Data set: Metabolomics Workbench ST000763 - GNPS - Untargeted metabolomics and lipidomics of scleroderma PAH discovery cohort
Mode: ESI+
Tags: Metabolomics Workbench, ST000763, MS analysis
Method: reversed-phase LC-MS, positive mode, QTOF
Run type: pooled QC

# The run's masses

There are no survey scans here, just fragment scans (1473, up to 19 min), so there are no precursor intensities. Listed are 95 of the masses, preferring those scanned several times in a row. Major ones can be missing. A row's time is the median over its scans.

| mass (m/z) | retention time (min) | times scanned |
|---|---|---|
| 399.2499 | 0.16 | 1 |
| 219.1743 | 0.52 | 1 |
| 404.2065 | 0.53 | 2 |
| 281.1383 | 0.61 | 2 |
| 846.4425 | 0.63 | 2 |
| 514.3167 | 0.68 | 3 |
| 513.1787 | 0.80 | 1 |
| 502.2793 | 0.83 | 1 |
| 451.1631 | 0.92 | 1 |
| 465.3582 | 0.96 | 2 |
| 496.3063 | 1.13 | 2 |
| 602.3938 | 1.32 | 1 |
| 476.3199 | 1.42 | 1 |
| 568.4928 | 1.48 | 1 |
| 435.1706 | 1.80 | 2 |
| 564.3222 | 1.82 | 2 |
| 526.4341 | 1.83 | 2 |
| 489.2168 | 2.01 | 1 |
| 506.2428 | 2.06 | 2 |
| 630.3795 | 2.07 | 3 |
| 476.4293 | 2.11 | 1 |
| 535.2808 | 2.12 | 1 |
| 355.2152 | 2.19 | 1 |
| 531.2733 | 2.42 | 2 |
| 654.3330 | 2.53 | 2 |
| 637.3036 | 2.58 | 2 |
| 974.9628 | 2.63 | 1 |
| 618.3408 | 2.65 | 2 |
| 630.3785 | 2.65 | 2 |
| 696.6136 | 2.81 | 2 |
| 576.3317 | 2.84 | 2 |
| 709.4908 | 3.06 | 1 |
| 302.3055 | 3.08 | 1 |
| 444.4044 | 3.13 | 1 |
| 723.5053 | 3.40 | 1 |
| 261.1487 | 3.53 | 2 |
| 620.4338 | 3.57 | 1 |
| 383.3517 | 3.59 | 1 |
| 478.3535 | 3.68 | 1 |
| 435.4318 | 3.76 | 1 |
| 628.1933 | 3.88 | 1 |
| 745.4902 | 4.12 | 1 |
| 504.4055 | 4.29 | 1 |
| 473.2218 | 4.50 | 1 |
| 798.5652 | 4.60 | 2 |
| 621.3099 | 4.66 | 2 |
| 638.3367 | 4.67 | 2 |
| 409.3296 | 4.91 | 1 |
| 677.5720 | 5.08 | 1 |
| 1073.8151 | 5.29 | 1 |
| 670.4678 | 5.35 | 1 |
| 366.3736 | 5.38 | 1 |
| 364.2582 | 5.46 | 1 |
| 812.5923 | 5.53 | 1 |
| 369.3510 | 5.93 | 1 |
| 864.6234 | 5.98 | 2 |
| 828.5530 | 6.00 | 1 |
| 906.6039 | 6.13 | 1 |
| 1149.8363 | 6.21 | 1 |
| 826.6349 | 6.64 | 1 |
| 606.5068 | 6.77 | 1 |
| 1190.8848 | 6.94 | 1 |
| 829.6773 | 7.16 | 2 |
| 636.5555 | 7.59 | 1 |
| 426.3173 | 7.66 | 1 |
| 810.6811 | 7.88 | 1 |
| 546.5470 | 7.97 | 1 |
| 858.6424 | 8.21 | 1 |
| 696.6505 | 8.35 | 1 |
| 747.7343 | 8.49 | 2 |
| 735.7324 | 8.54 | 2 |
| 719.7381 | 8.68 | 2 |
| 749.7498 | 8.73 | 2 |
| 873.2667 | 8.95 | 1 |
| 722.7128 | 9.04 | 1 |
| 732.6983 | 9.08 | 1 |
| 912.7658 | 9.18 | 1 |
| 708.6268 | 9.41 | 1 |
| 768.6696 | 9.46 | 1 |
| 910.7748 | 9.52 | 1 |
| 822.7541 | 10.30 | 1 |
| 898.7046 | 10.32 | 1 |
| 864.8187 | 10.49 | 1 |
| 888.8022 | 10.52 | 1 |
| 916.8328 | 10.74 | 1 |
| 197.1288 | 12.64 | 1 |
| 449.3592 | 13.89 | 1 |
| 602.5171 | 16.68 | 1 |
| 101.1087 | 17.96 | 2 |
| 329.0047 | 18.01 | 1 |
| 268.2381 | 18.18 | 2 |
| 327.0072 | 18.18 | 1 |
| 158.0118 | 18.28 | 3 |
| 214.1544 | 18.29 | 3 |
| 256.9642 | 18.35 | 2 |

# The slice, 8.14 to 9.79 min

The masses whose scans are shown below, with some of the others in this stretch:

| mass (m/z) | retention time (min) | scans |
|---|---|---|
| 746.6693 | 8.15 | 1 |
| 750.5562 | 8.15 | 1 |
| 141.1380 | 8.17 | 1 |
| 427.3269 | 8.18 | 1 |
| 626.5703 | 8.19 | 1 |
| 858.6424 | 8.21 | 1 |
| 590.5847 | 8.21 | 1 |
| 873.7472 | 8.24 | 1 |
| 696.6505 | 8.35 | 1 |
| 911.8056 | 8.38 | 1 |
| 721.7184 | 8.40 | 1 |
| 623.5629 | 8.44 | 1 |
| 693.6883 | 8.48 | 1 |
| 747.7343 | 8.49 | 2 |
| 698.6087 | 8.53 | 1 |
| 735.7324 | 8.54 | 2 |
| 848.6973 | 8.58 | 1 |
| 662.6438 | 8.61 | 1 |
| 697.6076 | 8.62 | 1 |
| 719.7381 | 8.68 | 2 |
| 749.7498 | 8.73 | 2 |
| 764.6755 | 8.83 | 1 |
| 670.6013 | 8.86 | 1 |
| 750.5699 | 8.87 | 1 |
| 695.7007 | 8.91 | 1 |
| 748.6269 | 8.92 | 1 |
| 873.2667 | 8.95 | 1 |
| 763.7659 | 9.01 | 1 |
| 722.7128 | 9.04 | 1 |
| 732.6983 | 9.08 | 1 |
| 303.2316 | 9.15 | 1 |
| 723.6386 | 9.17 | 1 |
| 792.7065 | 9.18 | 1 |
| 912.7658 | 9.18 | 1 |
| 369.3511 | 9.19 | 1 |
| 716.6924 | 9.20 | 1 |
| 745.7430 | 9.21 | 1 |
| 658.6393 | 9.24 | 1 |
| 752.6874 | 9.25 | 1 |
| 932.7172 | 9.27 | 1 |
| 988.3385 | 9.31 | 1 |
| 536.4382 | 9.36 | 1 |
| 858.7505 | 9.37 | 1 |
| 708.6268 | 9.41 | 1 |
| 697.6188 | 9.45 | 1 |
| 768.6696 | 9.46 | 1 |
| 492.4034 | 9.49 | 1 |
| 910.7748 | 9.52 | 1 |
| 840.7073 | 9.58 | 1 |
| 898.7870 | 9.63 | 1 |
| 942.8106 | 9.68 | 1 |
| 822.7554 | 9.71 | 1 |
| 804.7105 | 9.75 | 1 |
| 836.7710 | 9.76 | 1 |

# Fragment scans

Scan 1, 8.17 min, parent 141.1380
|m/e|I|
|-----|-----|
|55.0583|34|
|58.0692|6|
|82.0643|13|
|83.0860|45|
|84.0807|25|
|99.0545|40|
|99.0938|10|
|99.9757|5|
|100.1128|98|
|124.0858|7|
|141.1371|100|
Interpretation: Mass differences fit C3H9N to 82.0643. By mass alone: 100.1128 C6H14N+, 84.0807 C5H10N+, 83.0860 C6H11+, 82.0643 C5H8N+. Often a marker: 84.0807 (lysine or pipecolate immonium); isomers are possible.

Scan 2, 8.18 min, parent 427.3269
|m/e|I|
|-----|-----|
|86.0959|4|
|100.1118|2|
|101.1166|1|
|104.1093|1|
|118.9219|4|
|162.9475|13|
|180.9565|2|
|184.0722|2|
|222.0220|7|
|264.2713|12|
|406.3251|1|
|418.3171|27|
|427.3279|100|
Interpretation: By mass alone: 100.1118 C6H14N+, 86.0959 C5H12N+.

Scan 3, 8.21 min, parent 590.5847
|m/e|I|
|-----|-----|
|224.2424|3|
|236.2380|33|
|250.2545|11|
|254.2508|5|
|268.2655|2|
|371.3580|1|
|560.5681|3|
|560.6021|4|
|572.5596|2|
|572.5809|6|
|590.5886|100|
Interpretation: Probably Cer 39:1;O2, C39H77NO3, as [M+H-H2O]+. A better scan would help confirm this. Confidence 0.82.
Peak assignments: m/z 590.5886 precursor; m/z 250.2545 C17H32N+; m/z 236.2380 C16H30N+

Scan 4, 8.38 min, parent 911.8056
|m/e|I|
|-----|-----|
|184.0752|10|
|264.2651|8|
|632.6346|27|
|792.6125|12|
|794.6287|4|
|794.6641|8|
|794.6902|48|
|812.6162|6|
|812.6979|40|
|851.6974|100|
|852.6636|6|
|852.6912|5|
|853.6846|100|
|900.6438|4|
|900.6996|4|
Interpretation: Best ion formula, uncertain: C54H107N2O8+.

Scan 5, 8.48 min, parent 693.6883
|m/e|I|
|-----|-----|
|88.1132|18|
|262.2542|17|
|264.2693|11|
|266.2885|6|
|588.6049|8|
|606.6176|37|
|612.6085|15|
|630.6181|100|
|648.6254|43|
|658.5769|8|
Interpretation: Reads as inorganic or metal-containing ion. Confidence 0.80.

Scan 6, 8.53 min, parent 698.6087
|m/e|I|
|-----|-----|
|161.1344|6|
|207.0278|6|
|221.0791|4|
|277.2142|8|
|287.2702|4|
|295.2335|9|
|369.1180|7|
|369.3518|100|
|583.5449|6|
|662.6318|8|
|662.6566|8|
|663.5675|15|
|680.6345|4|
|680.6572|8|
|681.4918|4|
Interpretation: Ion C45H80NO4+, likely [M+NH4]+ of C45H76O4; structure open. A better scan would help confirm this. Confidence 0.85.
Peak assignments: m/z 583.5449 C40H71O2+ loss of C5H9NO2; m/z 369.3518 C27H45+

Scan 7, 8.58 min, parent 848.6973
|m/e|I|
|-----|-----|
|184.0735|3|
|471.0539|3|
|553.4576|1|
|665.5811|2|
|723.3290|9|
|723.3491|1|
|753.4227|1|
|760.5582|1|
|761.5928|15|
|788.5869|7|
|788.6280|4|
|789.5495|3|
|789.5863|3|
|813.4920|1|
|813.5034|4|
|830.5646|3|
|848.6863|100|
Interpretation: Ion formula C49H95NNaO8+; adduct and structure open. Another ion of the same compound would help confirm this.

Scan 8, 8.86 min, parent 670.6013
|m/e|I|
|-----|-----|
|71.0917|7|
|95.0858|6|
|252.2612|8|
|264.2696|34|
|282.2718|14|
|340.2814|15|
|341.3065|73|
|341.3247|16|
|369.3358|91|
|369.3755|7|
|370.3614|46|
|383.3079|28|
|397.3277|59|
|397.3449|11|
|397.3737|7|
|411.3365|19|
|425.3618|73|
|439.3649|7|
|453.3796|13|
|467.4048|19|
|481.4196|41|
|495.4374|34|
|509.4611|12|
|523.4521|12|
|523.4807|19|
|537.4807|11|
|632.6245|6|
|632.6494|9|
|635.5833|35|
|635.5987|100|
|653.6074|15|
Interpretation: Best ion formula, uncertain: C40H80NO6+. A better scan would help confirm this.

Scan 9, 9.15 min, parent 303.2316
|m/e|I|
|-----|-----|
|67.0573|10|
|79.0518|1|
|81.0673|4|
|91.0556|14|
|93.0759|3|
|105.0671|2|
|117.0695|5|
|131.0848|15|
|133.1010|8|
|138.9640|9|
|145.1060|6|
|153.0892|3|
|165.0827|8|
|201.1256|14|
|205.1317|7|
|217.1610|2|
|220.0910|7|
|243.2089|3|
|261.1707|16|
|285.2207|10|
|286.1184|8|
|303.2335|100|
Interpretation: Ion formula C20H31O2+; adduct and structure open.

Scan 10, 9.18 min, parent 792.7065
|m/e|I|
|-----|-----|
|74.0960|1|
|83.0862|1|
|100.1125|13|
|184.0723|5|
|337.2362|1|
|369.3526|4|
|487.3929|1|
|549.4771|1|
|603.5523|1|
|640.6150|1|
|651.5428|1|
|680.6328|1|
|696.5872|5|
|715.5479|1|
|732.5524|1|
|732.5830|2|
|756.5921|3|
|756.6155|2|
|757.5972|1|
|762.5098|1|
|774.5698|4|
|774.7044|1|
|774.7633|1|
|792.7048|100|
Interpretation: By mass alone: 100.1125 C6H14N+, 83.0862 C6H11+, 74.0960 C4H12N+.

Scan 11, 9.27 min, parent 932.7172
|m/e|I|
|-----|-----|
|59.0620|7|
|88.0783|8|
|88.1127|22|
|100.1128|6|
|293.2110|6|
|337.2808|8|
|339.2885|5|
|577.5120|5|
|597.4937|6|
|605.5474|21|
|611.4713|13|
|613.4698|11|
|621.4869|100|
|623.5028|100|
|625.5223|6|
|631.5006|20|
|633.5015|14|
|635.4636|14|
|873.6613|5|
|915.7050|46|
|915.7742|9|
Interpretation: By mass alone: 100.1128 C6H14N+, 88.1127 C5H14N+.

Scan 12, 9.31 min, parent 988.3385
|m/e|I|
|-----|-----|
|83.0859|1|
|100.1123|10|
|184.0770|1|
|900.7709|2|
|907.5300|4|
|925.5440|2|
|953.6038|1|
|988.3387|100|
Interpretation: By mass alone: 100.1123 C6H14N+, 83.0859 C6H11+.

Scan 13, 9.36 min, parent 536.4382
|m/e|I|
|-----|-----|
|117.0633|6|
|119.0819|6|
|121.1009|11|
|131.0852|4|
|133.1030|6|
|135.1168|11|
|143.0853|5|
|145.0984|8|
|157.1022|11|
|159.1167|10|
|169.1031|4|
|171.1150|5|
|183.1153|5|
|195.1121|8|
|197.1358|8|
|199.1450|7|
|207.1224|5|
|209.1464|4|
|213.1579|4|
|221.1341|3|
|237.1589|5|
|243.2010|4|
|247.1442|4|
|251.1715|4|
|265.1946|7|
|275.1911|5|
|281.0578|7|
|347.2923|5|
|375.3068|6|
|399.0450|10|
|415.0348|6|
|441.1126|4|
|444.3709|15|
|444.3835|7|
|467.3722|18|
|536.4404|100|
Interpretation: By mass alone: 159.1167 C12H15+, 157.1022 C12H13+, 143.0853 C11H11+, 135.1168 C10H15+, 131.0852 C10H11+, 121.1009 C9H13+.

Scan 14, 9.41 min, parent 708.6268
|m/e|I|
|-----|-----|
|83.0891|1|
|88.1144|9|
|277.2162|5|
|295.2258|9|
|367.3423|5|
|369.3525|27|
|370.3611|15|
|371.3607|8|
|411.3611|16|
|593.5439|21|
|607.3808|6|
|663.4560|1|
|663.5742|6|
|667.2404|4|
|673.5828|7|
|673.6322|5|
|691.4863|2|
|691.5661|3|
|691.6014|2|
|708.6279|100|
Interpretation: Ion C47H82NO3+, likely [M+NH4]+ of C47H78O3; structure open. A better scan would help confirm this. Confidence 0.71.
Peak assignments: m/z 708.6279 precursor; m/z 691.6014 C47H79O3+ loss of NH3; m/z 663.5742 C45H75O3+ loss of C2H7N; m/z 411.3611 C29H47O+; m/z 370.3611 C27H46+•; m/z 369.3525 C27H45+; m/z 295.2258 C18H31O3+; m/z 277.2162 C18H29O2+

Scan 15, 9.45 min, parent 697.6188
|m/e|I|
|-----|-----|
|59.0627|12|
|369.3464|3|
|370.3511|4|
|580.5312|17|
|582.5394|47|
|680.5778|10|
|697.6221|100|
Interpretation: Reads as inorganic or metal-containing ion. A better scan would help confirm this. Confidence 0.78.

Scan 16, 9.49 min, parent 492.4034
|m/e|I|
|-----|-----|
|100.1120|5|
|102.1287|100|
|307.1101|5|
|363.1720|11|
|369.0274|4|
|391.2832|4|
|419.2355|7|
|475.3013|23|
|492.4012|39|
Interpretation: Candidate ion formulas, none certain: C30H54NO4+ 0.44. By mass alone: 102.1287 C6H16N+, 100.1120 C6H14N+.

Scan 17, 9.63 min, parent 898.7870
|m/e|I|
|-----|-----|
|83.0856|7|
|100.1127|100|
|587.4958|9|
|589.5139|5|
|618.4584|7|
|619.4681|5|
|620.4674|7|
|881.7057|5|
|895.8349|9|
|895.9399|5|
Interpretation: Best ion formula, uncertain: C57H104NO6+. Another ion of the same compound would help confirm this. Confidence 0.59.
Peak assignments: m/z 100.1127 C6H14N+; m/z 83.0856 C6H11+

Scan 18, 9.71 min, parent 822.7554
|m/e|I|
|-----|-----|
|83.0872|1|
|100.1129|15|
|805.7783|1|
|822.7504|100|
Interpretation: Best ion formula, uncertain: C51H100NO6+. Confidence 0.89.

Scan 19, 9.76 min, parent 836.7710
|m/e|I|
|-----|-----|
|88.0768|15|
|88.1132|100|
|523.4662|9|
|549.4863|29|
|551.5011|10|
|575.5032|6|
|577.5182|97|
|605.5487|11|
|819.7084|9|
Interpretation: Best ion formula, uncertain: C52H102NO6+. A better scan would help confirm this. Confidence 0.73.
Peak assignments: m/z 605.5487 C39H73O4+; m/z 577.5182 C37H69O4+; m/z 551.5011 C35H67O4+; m/z 549.4863 C35H65O4+

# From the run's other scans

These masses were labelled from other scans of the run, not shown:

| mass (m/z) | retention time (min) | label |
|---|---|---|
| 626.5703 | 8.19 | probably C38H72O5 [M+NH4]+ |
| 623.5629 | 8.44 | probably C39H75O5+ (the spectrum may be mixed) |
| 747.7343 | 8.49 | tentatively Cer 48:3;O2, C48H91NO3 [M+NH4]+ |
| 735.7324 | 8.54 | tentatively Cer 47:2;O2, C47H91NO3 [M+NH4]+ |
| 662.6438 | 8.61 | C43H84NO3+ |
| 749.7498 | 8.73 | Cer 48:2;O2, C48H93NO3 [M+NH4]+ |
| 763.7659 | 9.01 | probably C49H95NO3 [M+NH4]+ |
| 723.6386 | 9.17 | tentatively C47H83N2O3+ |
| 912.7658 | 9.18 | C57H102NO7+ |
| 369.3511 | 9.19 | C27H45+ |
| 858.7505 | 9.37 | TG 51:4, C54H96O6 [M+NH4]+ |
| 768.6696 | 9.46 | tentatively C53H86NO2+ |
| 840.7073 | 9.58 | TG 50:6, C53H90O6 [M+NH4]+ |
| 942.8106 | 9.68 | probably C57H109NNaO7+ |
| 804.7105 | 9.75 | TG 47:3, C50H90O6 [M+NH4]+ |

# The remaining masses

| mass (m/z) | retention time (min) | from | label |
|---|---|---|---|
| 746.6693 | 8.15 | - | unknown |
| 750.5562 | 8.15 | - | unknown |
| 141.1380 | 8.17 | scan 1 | unknown |
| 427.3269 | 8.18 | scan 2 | unknown |
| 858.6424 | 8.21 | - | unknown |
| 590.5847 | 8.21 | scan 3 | likely Cer 39:1;O2, C39H77NO3 [M+H-H2O]+ |
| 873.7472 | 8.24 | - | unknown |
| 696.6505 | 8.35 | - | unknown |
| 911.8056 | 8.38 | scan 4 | tentatively C54H107N2O8+ |
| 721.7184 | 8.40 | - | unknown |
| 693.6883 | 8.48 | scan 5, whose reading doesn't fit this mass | unknown |
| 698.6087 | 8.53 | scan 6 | probably C45H76O4 [M+NH4]+ |
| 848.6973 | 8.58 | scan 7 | probably C49H95NNaO8+ |
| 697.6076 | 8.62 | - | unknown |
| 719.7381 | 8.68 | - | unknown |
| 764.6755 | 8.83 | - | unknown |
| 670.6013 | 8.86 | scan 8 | tentatively C40H80NO6+ |
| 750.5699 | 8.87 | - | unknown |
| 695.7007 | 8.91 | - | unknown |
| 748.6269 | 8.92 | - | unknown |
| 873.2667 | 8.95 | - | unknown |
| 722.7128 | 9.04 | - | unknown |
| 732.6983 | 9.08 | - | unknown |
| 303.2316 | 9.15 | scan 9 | probably C20H31O2+ |
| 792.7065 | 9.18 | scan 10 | unknown |
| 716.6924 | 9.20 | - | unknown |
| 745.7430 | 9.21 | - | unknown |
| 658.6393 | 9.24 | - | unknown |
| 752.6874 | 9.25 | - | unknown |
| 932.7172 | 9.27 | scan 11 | unknown |
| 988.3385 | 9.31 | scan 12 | unknown |
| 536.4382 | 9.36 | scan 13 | unknown |
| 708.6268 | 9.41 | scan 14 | probably C47H78O3 [M+NH4]+ |
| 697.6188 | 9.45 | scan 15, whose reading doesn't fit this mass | unknown |
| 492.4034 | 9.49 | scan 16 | unknown |
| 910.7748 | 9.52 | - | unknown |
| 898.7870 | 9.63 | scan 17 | tentatively C57H104NO6+ |
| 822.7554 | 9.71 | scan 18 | tentatively C51H100NO6+ |
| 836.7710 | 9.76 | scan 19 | tentatively C52H102NO6+ |